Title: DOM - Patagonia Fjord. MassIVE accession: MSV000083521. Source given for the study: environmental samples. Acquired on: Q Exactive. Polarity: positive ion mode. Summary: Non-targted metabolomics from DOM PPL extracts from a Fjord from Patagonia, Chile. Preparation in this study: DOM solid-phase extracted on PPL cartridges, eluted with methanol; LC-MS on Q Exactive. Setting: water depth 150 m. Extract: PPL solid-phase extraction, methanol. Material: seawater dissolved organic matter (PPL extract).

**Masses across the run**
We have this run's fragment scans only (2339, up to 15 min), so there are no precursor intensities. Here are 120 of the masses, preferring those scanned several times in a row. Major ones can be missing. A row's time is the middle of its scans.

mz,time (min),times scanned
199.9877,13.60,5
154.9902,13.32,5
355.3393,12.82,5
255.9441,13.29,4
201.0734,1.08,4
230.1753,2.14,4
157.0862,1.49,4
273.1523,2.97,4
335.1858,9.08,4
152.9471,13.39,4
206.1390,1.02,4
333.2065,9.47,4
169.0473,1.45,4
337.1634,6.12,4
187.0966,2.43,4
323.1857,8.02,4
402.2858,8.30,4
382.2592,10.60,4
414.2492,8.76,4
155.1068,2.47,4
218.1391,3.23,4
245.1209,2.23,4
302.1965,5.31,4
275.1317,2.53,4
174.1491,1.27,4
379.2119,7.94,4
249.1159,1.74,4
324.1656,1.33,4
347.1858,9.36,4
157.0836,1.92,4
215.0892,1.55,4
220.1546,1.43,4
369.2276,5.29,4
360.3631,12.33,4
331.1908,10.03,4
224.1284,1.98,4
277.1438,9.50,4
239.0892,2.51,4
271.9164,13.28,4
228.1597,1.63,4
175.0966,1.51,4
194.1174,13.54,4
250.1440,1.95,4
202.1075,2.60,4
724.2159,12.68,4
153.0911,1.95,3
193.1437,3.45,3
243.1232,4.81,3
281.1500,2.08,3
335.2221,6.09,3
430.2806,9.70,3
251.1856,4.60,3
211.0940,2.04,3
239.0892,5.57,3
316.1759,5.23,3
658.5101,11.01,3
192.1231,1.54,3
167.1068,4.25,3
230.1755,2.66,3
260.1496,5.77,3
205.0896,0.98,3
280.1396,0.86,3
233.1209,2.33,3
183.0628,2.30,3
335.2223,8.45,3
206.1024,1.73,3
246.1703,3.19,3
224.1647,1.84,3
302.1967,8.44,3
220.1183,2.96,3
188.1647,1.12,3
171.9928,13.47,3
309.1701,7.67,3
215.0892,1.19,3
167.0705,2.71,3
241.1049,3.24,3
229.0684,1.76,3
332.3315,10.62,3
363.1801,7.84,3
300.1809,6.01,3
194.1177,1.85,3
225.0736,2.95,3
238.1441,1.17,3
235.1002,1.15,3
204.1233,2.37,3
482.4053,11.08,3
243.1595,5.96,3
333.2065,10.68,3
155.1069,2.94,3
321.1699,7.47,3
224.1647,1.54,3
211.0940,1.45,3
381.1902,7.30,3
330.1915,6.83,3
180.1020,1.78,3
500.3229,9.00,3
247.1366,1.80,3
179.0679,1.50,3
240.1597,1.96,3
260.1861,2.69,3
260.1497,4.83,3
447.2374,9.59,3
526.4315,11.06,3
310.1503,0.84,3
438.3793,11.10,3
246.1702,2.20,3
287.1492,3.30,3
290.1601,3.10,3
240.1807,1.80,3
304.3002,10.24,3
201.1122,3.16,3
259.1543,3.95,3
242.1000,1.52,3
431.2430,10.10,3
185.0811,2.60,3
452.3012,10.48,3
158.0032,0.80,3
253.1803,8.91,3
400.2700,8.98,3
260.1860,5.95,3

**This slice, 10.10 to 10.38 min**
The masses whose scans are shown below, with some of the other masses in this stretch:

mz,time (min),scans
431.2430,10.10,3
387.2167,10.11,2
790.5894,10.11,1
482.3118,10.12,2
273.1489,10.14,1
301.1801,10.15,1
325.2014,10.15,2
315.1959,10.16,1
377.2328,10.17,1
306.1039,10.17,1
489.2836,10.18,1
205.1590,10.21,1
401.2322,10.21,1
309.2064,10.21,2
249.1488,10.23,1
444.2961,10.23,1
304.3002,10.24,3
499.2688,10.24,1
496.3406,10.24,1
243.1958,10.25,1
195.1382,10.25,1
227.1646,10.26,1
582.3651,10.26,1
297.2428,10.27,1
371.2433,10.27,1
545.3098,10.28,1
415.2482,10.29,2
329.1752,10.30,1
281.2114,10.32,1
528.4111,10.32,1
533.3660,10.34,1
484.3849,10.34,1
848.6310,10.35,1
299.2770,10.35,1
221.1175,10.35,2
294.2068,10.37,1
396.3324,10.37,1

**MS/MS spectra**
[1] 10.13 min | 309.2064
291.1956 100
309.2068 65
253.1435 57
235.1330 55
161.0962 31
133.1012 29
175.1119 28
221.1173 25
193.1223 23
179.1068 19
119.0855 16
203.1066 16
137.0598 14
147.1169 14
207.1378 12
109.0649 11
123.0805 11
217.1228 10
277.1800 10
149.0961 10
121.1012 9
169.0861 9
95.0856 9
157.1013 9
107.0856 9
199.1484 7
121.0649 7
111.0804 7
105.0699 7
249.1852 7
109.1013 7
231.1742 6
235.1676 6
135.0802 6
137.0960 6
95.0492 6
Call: The ion is C18H29O4+.
Fragment ions: 309.2068 = precursor | 291.1956 = C18H27O3+ (H2O lost) | 277.1800 = C17H25O3+ (CH4O lost) | 253.1435 = C14H21O4+ (C4H8 lost) | 249.1852 = C16H25O2+ (C2H4O2 lost) | 235.1330 = C14H19O3+ (C4H10O lost) | 231.1742 = C16H23O+ (C2H6O3 lost) | 221.1173 = C13H17O3+ (C5H12O lost) | 207.1378 = C13H19O2+ | 199.1484 = C15H19+ | 193.1223 = C12H17O2+ | 179.1068 = C11H15O2+ | 175.1119 = C12H15O+ | 169.0861 = C9H13O3+ | 161.0962 = C11H13O+ | 157.1013 = C12H13+ | 147.1169 = C11H15+ | 137.0960 = C9H13O+ | 137.0598 = C8H9O2+ | 119.0855 = C9H11+ | 111.0804 = C7H11O+ | 109.1013 = C8H13+ | 109.0649 = C7H9O+ | 107.0856 = C8H11+ | 105.0699 = C8H9+ | 95.0856 = C7H11+ | 95.0492 = C6H7O+

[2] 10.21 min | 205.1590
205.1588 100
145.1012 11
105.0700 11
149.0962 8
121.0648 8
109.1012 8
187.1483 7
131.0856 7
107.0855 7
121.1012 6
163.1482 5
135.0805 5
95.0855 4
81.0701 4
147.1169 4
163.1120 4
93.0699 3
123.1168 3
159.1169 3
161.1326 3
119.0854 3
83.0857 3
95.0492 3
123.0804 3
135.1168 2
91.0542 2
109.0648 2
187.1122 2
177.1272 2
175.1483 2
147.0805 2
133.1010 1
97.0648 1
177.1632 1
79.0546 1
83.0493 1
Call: The ion is C14H21O+.
Fragment ions: 205.1588 = precursor | 187.1483 = C14H19+ (H2O lost) | 177.1632 = C13H21+ (CO lost) | 177.1272 = C12H17O+ (C2H4 lost) | 175.1483 = C13H19+ (CH2O lost) | 163.1482 = C12H19+ (C2H2O lost) | 163.1120 = C11H15O+ (C3H6 lost) | 161.1326 = C12H17+ (C2H4O lost) | 159.1169 = C12H15+ (C2H6O lost) | 147.1169 = C11H15+ (C3H6O lost) | 147.0805 = C10H11O+ (C4H10 lost) | 135.1168 = C10H15+ (C4H6O lost) | 131.0856 = C10H11+ (C4H10O lost) | 123.1168 = C9H15+ (C5H6O lost) | 119.0854 = C9H11+ (C5H10O lost) | 109.1012 = C8H13+ (C6H8O lost) | 109.0648 = C7H9O+ (C7H12 lost) | 107.0855 = C8H11+ (C6H10O lost) | 105.0700 = C8H9+ | 97.0648 = C6H9O+ | 95.0855 = C7H11+ | 95.0492 = C6H7O+ | 93.0699 = C7H9+ | 91.0542 = C7H7+ | 83.0857 = C6H11+ | 83.0493 = C5H7O+ | 81.0701 = C6H9+ | 79.0546 = C6H7+

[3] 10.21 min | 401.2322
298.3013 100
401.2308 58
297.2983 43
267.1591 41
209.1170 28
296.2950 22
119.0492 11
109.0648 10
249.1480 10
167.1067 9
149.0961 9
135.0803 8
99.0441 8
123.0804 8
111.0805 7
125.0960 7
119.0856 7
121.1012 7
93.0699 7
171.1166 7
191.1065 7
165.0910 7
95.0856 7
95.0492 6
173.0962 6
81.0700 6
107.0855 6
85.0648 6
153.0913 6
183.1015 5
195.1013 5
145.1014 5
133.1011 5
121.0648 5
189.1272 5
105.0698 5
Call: Fragments with one fitting formula: 171.1166 C13H15+, 167.1067 C10H15O2+, 153.0913 C9H13O2+, 125.0960 C8H13O+, 119.0856 C9H11+, 111.0805 C7H11O+, 109.0648 C7H9O+, 107.0855 C8H11+, 99.0441 C5H7O2+, 95.0856 C7H11+, 95.0492 C6H7O+, 93.0699 C7H9+, 85.0648 C5H9O+, 81.0700 C6H9+. Formula: undetermined. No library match.

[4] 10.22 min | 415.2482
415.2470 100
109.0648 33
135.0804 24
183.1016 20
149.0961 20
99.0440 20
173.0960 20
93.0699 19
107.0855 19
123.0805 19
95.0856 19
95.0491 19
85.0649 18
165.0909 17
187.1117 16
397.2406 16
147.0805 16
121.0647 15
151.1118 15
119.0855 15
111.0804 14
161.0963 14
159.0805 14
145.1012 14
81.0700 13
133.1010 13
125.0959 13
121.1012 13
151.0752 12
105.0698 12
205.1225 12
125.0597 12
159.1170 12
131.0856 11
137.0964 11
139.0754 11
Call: The ion is C25H35O5+.
Fragment ions: 415.2470 = precursor | 205.1225 = C13H17O2+ | 187.1117 = C13H15O+ | 183.1016 = C10H15O3+ | 173.0960 = C12H13O+ | 161.0963 = C11H13O+ | 159.1170 = C12H15+ | 159.0805 = C11H11O+ | 151.1118 = C10H15O+ | 151.0752 = C9H11O2+ | 147.0805 = C10H11O+ | 139.0754 = C8H11O2+ | 137.0964 = C9H13O+ | 131.0856 = C10H11+ | 125.0959 = C8H13O+ | 119.0855 = C9H11+ | 111.0804 = C7H11O+ | 109.0648 = C7H9O+ | 107.0855 = C8H11+ | 105.0698 = C8H9+ | 99.0440 = C5H7O2+ | 95.0856 = C7H11+ | 95.0491 = C6H7O+ | 93.0699 = C7H9+ | 85.0649 = C5H9O+ | 81.0700 = C6H9+

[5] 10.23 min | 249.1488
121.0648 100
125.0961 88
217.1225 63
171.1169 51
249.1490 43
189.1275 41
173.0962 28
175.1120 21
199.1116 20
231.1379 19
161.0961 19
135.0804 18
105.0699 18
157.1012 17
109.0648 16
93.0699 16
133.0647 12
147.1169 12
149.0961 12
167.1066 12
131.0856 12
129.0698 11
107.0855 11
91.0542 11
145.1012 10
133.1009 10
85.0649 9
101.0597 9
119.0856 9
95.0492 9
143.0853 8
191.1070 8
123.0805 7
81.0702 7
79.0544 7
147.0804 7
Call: The ion is C15H21O3+.
Fragment ions: 249.1490 = precursor | 231.1379 = C15H19O2+ (H2O lost) | 217.1225 = C14H17O2+ (CH4O lost) | 199.1116 = C14H15O+ | 191.1070 = C12H15O2+ (C3H6O lost) | 189.1275 = C13H17O+ (C2H4O2 lost) | 175.1120 = C12H15O+ (C3H6O2 lost) | 173.0962 = C12H13O+ (C3H8O2 lost) | 171.1169 = C13H15+ (C2H6O3 lost) | 167.1066 = C10H15O2+ (C5H6O lost) | 161.0961 = C11H13O+ (C4H8O2 lost) | 157.1012 = C12H13+ (C3H8O3 lost) | 147.1169 = C11H15+ | 147.0804 = C10H11O+ | 143.0853 = C11H11+ | 133.0647 = C9H9O+ | 131.0856 = C10H11+ | 129.0698 = C10H9+ | 125.0961 = C8H13O+ | 119.0856 = C9H11+ | 109.0648 = C7H9O+ | 107.0855 = C8H11+ | 105.0699 = C8H9+ | 101.0597 = C5H9O2+ | 95.0492 = C6H7O+ | 93.0699 = C7H9+ | 91.0542 = C7H7+ | 85.0649 = C5H9O+ | 81.0702 = C6H9+ | 79.0544 = C6H7+

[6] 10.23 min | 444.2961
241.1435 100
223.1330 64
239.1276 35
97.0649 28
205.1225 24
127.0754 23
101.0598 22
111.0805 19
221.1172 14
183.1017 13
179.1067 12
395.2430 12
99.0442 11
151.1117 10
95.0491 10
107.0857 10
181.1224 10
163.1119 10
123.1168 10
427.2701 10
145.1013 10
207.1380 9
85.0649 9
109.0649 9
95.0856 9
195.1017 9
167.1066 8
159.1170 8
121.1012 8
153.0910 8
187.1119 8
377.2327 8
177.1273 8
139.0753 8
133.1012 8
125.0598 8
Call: Likely formula C23H38O7 ([M+NH4]+, ion C23H42NO7+).
Fragment ions: 427.2701 = C23H39O7+ (NH3 lost) | 395.2430 = C22H35O6+ | 377.2327 = C22H33O5+ | 241.1435 = C13H21O4+ | 239.1276 = C13H19O4+ | 223.1330 = C13H19O3+ | 221.1172 = C13H17O3+ | 207.1380 = C13H19O2+ | 205.1225 = C13H17O2+ | 195.1017 = C11H15O3+ | 187.1119 = C13H15O+ | 183.1017 = C10H15O3+ | 181.1224 = C11H17O2+ | 179.1067 = C11H15O2+ | 177.1273 = C12H17O+ | 167.1066 = C10H15O2+ | 163.1119 = C11H15O+ | 159.1170 = C12H15+ | 153.0910 = C9H13O2+ | 151.1117 = C10H15O+ | 139.0753 = C8H11O2+ | 127.0754 = C7H11O2+ | 123.1168 = C9H15+ | 111.0805 = C7H11O+ | 109.0649 = C7H9O+ | 107.0857 = C8H11+ | 101.0598 = C5H9O2+ | 99.0442 = C5H7O2+ | 97.0649 = C6H9O+ | 95.0856 = C7H11+ | 95.0491 = C6H7O+ | 85.0649 = C5H9O+

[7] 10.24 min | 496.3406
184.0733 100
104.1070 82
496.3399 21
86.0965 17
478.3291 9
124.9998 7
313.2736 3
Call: Level 3: LPC 16:0 | C24H50NO7P | [M+H]+.
Fragment ions: 496.3399 = precursor | 478.3291 = C24H49NO6P+ (H2O lost) | 184.0733 = C5H15NO4P+ | 124.9998 = C2H6O4P+ | 104.1070 = C5H14NO+ | 86.0965 = C5H12N+

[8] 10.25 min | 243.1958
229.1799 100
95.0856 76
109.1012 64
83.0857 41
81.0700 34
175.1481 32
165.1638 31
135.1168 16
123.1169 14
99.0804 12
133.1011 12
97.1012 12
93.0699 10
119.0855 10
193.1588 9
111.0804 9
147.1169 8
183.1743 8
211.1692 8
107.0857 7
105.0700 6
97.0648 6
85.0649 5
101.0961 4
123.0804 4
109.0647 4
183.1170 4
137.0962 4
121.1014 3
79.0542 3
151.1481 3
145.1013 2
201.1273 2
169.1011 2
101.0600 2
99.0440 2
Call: Likely formula C14H26O3 ([M+H]+, ion C14H27O3+).
Fragment ions: 229.1799 = C13H25O3+ (CH2 lost) | 211.1692 = C13H23O2+ (CH4O lost) | 193.1588 = C13H21O+ | 183.1743 = C12H23O+ (C2H4O2 lost) | 175.1481 = C13H19+ | 165.1638 = C12H21+ (C2H6O3 lost) | 147.1169 = C11H15+ | 123.1169 = C9H15+ | 119.0855 = C9H11+ | 111.0804 = C7H11O+ | 109.1012 = C8H13+ | 107.0857 = C8H11+ | 105.0700 = C8H9+ | 101.0961 = C6H13O+ | 99.0804 = C6H11O+ | 97.1012 = C7H13+ | 97.0648 = C6H9O+ | 95.0856 = C7H11+ | 93.0699 = C7H9+ | 85.0649 = C5H9O+ | 83.0857 = C6H11+ | 81.0700 = C6H9+
Ranked candidates for C14H26O3 [M+H]+: methyl 11-oxotridecanoate, CCC(=O)CCCCCCCCCC(=O)OC, p=0.14 | none of these, p=0.86

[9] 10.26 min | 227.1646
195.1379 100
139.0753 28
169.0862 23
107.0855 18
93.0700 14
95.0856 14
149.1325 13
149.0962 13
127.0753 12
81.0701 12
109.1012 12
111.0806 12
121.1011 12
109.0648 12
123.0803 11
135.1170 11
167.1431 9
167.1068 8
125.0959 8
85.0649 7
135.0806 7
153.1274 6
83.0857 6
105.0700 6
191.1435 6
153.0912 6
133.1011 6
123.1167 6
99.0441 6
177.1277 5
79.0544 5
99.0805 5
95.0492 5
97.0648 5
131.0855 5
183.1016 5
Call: Level 3: related to the [M+H]+ ion of Methyl jasmonate, CCC=CCC1C(=O)CCC1CC(=O)OC, with +H2 (+2.0157 Da). Ion C13H23O3+, neutral C13H22O3. Treat the relationship as a lead only.
Fragment ions: 195.1379 = C12H19O2+ (CH4O lost) | 191.1435 = C13H19O+ (2 H2O lost) | 177.1277 = C12H17O+ | 169.0862 = C9H13O3+ (C4H10 lost) | 167.1431 = C11H19O+ (C2H4O2 lost) | 167.1068 = C10H15O2+ (C3H8O lost) | 153.1274 = C10H17O+ (C3H6O2 lost) | 153.0912 = C9H13O2+ (C4H10O lost) | 149.1325 = C11H17+ (C2H6O3 lost) | 139.0753 = C8H11O2+ (C5H12O lost) | 135.1170 = C10H15+ (C3H8O3 lost) | 131.0855 = C10H11+ | 125.0959 = C8H13O+ | 123.1167 = C9H15+ | 111.0806 = C7H11O+ | 109.1012 = C8H13+ | 109.0648 = C7H9O+ | 107.0855 = C8H11+ | 105.0700 = C8H9+ | 99.0805 = C6H11O+ | 97.0648 = C6H9O+ | 95.0856 = C7H11+ | 95.0492 = C6H7O+ | 93.0700 = C7H9+ | 85.0649 = C5H9O+ | 83.0857 = C6H11+ | 81.0701 = C6H9+ | 79.0544 = C6H7+

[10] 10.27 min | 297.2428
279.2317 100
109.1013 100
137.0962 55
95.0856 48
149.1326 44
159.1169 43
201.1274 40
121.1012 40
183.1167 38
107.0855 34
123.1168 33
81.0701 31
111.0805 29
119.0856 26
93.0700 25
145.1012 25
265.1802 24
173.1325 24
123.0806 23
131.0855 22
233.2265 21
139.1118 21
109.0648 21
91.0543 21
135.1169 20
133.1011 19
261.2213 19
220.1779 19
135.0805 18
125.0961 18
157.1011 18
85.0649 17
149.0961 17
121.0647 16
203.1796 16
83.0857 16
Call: The ion is C18H33O3+.
Fragment ions: 279.2317 = C18H31O2+ (H2O lost) | 261.2213 = C18H29O+ (2 H2O lost) | 233.2265 = C17H29+ (CH2O2 + H2O lost) | 203.1796 = C15H23+ | 159.1169 = C12H15+ | 157.1011 = C12H13+ | 149.1326 = C11H17+ | 139.1118 = C9H15O+ | 137.0962 = C9H13O+ | 135.1169 = C10H15+ | 131.0855 = C10H11+ | 125.0961 = C8H13O+ | 123.1168 = C9H15+ | 119.0856 = C9H11+ | 111.0805 = C7H11O+ | 109.1013 = C8H13+ | 109.0648 = C7H9O+ | 107.0855 = C8H11+ | 95.0856 = C7H11+ | 93.0700 = C7H9+ | 91.0543 = C7H7+ | 85.0649 = C5H9O+ | 83.0857 = C6H11+ | 81.0701 = C6H9+

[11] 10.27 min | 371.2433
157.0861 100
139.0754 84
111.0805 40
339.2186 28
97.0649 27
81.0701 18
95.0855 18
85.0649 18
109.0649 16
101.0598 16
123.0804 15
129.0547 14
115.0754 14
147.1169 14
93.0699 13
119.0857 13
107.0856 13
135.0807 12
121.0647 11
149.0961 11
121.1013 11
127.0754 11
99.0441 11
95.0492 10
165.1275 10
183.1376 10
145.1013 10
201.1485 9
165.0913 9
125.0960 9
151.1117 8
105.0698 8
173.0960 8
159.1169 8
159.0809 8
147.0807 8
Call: Likely formula C20H34O6 ([M+H]+, ion C20H35O6+).
Fragment ions: 201.1485 = C11H21O3+ | 183.1376 = C11H19O2+ | 173.0960 = C12H13O+ | 165.1275 = C11H17O+ | 159.1169 = C12H15+ | 159.0809 = C11H11O+ | 157.0861 = C8H13O3+ | 151.1117 = C10H15O+ | 147.1169 = C11H15+ | 147.0807 = C10H11O+ | 139.0754 = C8H11O2+ | 129.0547 = C6H9O3+ | 127.0754 = C7H11O2+ | 125.0960 = C8H13O+ | 119.0857 = C9H11+ | 115.0754 = C6H11O2+ | 111.0805 = C7H11O+ | 109.0649 = C7H9O+ | 107.0856 = C8H11+ | 105.0698 = C8H9+ | 101.0598 = C5H9O2+ | 99.0441 = C5H7O2+ | 97.0649 = C6H9O+ | 95.0855 = C7H11+ | 95.0492 = C6H7O+ | 93.0699 = C7H9+ | 85.0649 = C5H9O+ | 81.0701 = C6H9+

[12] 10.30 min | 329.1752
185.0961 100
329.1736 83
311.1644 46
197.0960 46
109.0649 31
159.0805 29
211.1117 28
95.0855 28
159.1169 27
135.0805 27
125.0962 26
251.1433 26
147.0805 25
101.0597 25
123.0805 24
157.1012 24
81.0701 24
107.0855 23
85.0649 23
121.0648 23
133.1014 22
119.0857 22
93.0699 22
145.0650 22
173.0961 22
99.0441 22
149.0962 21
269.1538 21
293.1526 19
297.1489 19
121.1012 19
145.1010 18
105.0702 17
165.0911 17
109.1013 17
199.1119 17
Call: The ion is C20H25O4+.
Fragment ions: 329.1736 = precursor | 311.1644 = C20H23O3+ (H2O lost) | 297.1489 = C19H21O3+ (CH4O lost) | 269.1538 = C18H21O2+ (C2H4O2 lost) | 251.1433 = C18H19O+ (C2H6O3 lost) | 211.1117 = C15H15O+ | 199.1119 = C14H15O+ | 197.0960 = C14H13O+ | 185.0961 = C13H13O+ | 173.0961 = C12H13O+ | 159.1169 = C12H15+ | 159.0805 = C11H11O+ | 157.1012 = C12H13+ | 147.0805 = C10H11O+ | 145.0650 = C10H9O+ | 125.0962 = C8H13O+ | 119.0857 = C9H11+ | 109.1013 = C8H13+ | 109.0649 = C7H9O+ | 107.0855 = C8H11+ | 105.0702 = C8H9+ | 101.0597 = C5H9O2+ | 99.0441 = C5H7O2+ | 95.0855 = C7H11+ | 93.0699 = C7H9+ | 85.0649 = C5H9O+ | 81.0701 = C6H9+

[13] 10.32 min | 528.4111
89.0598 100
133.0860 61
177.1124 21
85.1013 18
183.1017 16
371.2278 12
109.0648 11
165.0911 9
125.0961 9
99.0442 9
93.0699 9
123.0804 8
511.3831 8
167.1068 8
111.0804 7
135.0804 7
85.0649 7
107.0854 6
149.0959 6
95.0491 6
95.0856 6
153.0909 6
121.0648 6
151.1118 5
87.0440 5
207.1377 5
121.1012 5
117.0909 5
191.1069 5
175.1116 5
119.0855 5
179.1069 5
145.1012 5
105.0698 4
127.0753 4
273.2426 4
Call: Likely formula C26H54O9 ([M+NH4]+, ion C26H58NO9+).
Fragment ions: 511.3831 = C26H55O9+ (NH3 lost) | 371.2278 = C16H35O9+ | 273.2426 = C16H33O3+ | 207.1377 = C13H19O2+ | 191.1069 = C12H15O2+ | 183.1017 = C10H15O3+ | 179.1069 = C11H15O2+ | 177.1124 = C8H17O4+ | 175.1116 = C12H15O+ | 167.1068 = C10H15O2+ | 153.0909 = C9H13O2+ | 151.1118 = C10H15O+ | 127.0753 = C7H11O2+ | 125.0961 = C8H13O+ | 119.0855 = C9H11+ | 117.0909 = C6H13O2+ | 111.0804 = C7H11O+ | 109.0648 = C7H9O+ | 107.0854 = C8H11+ | 105.0698 = C8H9+ | 99.0442 = C5H7O2+ | 95.0856 = C7H11+ | 95.0491 = C6H7O+ | 93.0699 = C7H9+ | 89.0598 = C4H9O2+ | 87.0440 = C4H7O2+ | 85.1013 = C6H13+ | 85.0649 = C5H9O+
Ranked candidates for C26H54O9 [M+NH4]+: CCCCCCCCCCOCCOCCOCCOCCOCCOCCOCCOCCO, p=0.46 | CC(C)CCCCCCCOCCOCCOCCOCCOCCOCCOCCOCCO, p=0.05 | none of these, p=0.49

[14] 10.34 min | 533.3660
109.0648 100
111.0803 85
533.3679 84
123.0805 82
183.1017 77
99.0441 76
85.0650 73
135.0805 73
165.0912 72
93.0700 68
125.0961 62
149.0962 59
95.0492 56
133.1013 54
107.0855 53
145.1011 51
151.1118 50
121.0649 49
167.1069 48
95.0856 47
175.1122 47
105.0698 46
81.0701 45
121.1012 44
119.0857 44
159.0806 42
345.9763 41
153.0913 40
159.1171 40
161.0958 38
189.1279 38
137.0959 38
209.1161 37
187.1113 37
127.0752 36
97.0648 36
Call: Appears at about the same time as scan 13, and together they fit one molecule, C26H54O9, as [M+NH4]+ there and [M+Na]+ here. That would make the ion C26H54NaO9+.
Fragment ions: 533.3679 = precursor | 189.1279 = C13H17O+ | 187.1113 = C13H15O+ | 183.1017 = C10H15O3+ | 175.1122 = C12H15O+ | 167.1069 = C10H15O2+ | 161.0958 = C11H13O+ | 159.1171 = C12H15+ | 159.0806 = C11H11O+ | 153.0913 = C9H13O2+ | 151.1118 = C10H15O+ | 137.0959 = C9H13O+ | 127.0752 = C7H11O2+ | 125.0961 = C8H13O+ | 119.0857 = C9H11+ | 111.0803 = C7H11O+ | 109.0648 = C7H9O+ | 107.0855 = C8H11+ | 105.0698 = C8H9+ | 99.0441 = C5H7O2+ | 97.0648 = C6H9O+ | 95.0856 = C7H11+ | 95.0492 = C6H7O+ | 93.0700 = C7H9+ | 85.0650 = C5H9O+ | 81.0701 = C6H9+

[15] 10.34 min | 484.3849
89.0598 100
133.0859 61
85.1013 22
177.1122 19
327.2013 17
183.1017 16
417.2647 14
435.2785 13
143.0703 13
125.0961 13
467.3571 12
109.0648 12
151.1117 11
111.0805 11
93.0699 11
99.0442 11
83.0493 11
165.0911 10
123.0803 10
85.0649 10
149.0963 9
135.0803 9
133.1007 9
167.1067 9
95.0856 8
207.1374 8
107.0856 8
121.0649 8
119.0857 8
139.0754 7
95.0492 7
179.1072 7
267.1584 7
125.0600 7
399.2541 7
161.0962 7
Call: Tentative composition C24H54NO8+.
Fragment ions: 467.3571 = C24H51O8+ (NH3 lost) | 327.2013 = C14H31O8+ | 207.1374 = C13H19O2+ | 183.1017 = C10H15O3+ | 179.1072 = C11H15O2+ | 177.1122 = C8H17O4+ | 167.1067 = C10H15O2+ | 161.0962 = C11H13O+ | 151.1117 = C10H15O+ | 143.0703 = C7H11O3+ | 139.0754 = C8H11O2+ | 125.0961 = C8H13O+ | 119.0857 = C9H11+ | 111.0805 = C7H11O+ | 109.0648 = C7H9O+ | 107.0856 = C8H11+ | 99.0442 = C5H7O2+ | 95.0856 = C7H11+ | 95.0492 = C6H7O+ | 93.0699 = C7H9+ | 89.0598 = C4H9O2+ | 85.1013 = C6H13+ | 85.0649 = C5H9O+ | 83.0493 = C5H7O+

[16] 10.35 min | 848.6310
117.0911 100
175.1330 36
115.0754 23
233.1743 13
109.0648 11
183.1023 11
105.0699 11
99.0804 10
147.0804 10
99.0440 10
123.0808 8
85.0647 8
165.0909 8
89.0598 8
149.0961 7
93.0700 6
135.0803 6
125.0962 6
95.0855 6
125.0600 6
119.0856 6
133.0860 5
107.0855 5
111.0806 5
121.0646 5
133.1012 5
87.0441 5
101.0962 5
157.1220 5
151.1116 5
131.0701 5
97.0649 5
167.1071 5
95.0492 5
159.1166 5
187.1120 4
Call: Tentatively CC(O)COC(C)COC(C)COC(C)COC(C)COC(C)COC(C)COC(C)COC(C)COC(C)COC(C)COC(C)COC(C)COC(C)CO (C42H86O15, [M+NH4]+).
Fragment ions: 233.1743 = C12H25O4+ | 187.1120 = C13H15O+ | 183.1023 = C10H15O3+ | 175.1330 = C9H19O3+ | 167.1071 = C10H15O2+ | 159.1166 = C12H15+ | 157.1220 = C9H17O2+ | 151.1116 = C10H15O+ | 147.0804 = C10H11O+ | 131.0701 = C6H11O3+ | 125.0962 = C8H13O+ | 119.0856 = C9H11+ | 117.0911 = C6H13O2+ | 115.0754 = C6H11O2+ | 111.0806 = C7H11O+ | 109.0648 = C7H9O+ | 107.0855 = C8H11+ | 105.0699 = C8H9+ | 101.0962 = C6H13O+ | 99.0804 = C6H11O+ | 99.0440 = C5H7O2+ | 97.0649 = C6H9O+ | 95.0855 = C7H11+ | 95.0492 = C6H7O+ | 93.0700 = C7H9+ | 89.0598 = C4H9O2+ | 87.0441 = C4H7O2+ | 85.0647 = C5H9O+
Ranked candidates for C42H86O15 [M+NH4]+: CC(O)COC(C)COC(C)COC(C)COC(C)COC(C)COC(C)COC(C)COC(C)COC(C)COC(C)COC(C)COC(C)COC(C)CO, p=0.68 | OCCCOCCCOCCCOCCCOCCCOCCCOCCCOCCCOCCCOCCCOCCCOCCCOCCCOCCCO, p=0.05 | none of these, p=0.27

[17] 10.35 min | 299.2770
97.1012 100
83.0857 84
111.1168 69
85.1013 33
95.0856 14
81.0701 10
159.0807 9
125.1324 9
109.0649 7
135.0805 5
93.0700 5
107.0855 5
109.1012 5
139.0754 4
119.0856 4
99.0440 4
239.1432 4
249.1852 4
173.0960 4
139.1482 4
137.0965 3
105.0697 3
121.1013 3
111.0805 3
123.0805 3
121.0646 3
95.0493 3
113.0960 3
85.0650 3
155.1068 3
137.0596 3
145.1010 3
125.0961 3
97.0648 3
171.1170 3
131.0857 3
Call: Fragments with one fitting formula: 125.1324 C9H17+, 111.1168 C8H15+, 97.1012 C7H13+, 95.0856 C7H11+, 85.1013 C6H13+, 83.0857 C6H11+, 81.0701 C6H9+. Ranked ion formulas (unconfirmed): C19H39S+, score 0.14. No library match.

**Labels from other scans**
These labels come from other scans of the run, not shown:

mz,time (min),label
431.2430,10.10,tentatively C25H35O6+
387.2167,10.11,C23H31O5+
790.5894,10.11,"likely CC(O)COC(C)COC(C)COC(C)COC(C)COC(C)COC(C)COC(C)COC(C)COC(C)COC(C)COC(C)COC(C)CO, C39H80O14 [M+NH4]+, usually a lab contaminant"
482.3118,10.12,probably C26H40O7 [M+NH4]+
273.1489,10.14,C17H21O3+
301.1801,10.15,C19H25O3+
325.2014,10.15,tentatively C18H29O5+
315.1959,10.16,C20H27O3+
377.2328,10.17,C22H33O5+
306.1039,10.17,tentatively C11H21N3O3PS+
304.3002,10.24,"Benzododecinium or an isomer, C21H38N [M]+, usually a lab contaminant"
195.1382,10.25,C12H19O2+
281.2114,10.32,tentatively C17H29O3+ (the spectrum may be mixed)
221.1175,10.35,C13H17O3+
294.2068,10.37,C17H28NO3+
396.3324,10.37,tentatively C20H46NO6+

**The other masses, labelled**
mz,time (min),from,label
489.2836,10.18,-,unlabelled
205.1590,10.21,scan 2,C14H21O+
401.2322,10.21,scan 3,unlabelled
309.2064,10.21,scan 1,C18H29O4+
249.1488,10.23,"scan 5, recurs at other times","C15H21O3+ (perhaps background, or a peak's tail)"
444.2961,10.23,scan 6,probably C23H38O7 [M+NH4]+
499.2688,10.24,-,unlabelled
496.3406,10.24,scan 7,"LPC 16:0, C24H50NO7P [M+H]+"
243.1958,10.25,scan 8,probably C14H26O3 [M+H]+
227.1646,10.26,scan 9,probably C13H22O3 [M+H]+
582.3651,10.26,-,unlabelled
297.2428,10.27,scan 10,C18H33O3+
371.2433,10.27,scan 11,probably C20H34O6 [M+H]+
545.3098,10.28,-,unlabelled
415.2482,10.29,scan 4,C25H35O5+
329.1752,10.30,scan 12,C20H25O4+
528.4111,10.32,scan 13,probably C26H54O9 [M+NH4]+
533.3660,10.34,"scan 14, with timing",probably [M+Na]+ of the molecule that gives 528.4111 (C26H54O9)
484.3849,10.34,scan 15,tentatively C24H54NO8+
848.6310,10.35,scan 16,"tentatively CC(O)COC(C)COC(C)COC(C)COC(C)COC(C)COC(C)COC(C)COC(C)COC(C)COC(C)COC(C)COC(C)COC(C)CO, C42H86O15 [M+NH4]+, usually a lab contaminant"
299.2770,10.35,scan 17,unlabelled

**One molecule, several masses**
- At 10.32 min, 2 masses probably come from one molecule, C26H54O9: 528.4111 [M+NH4]+ and 533.3660 [M+Na]+.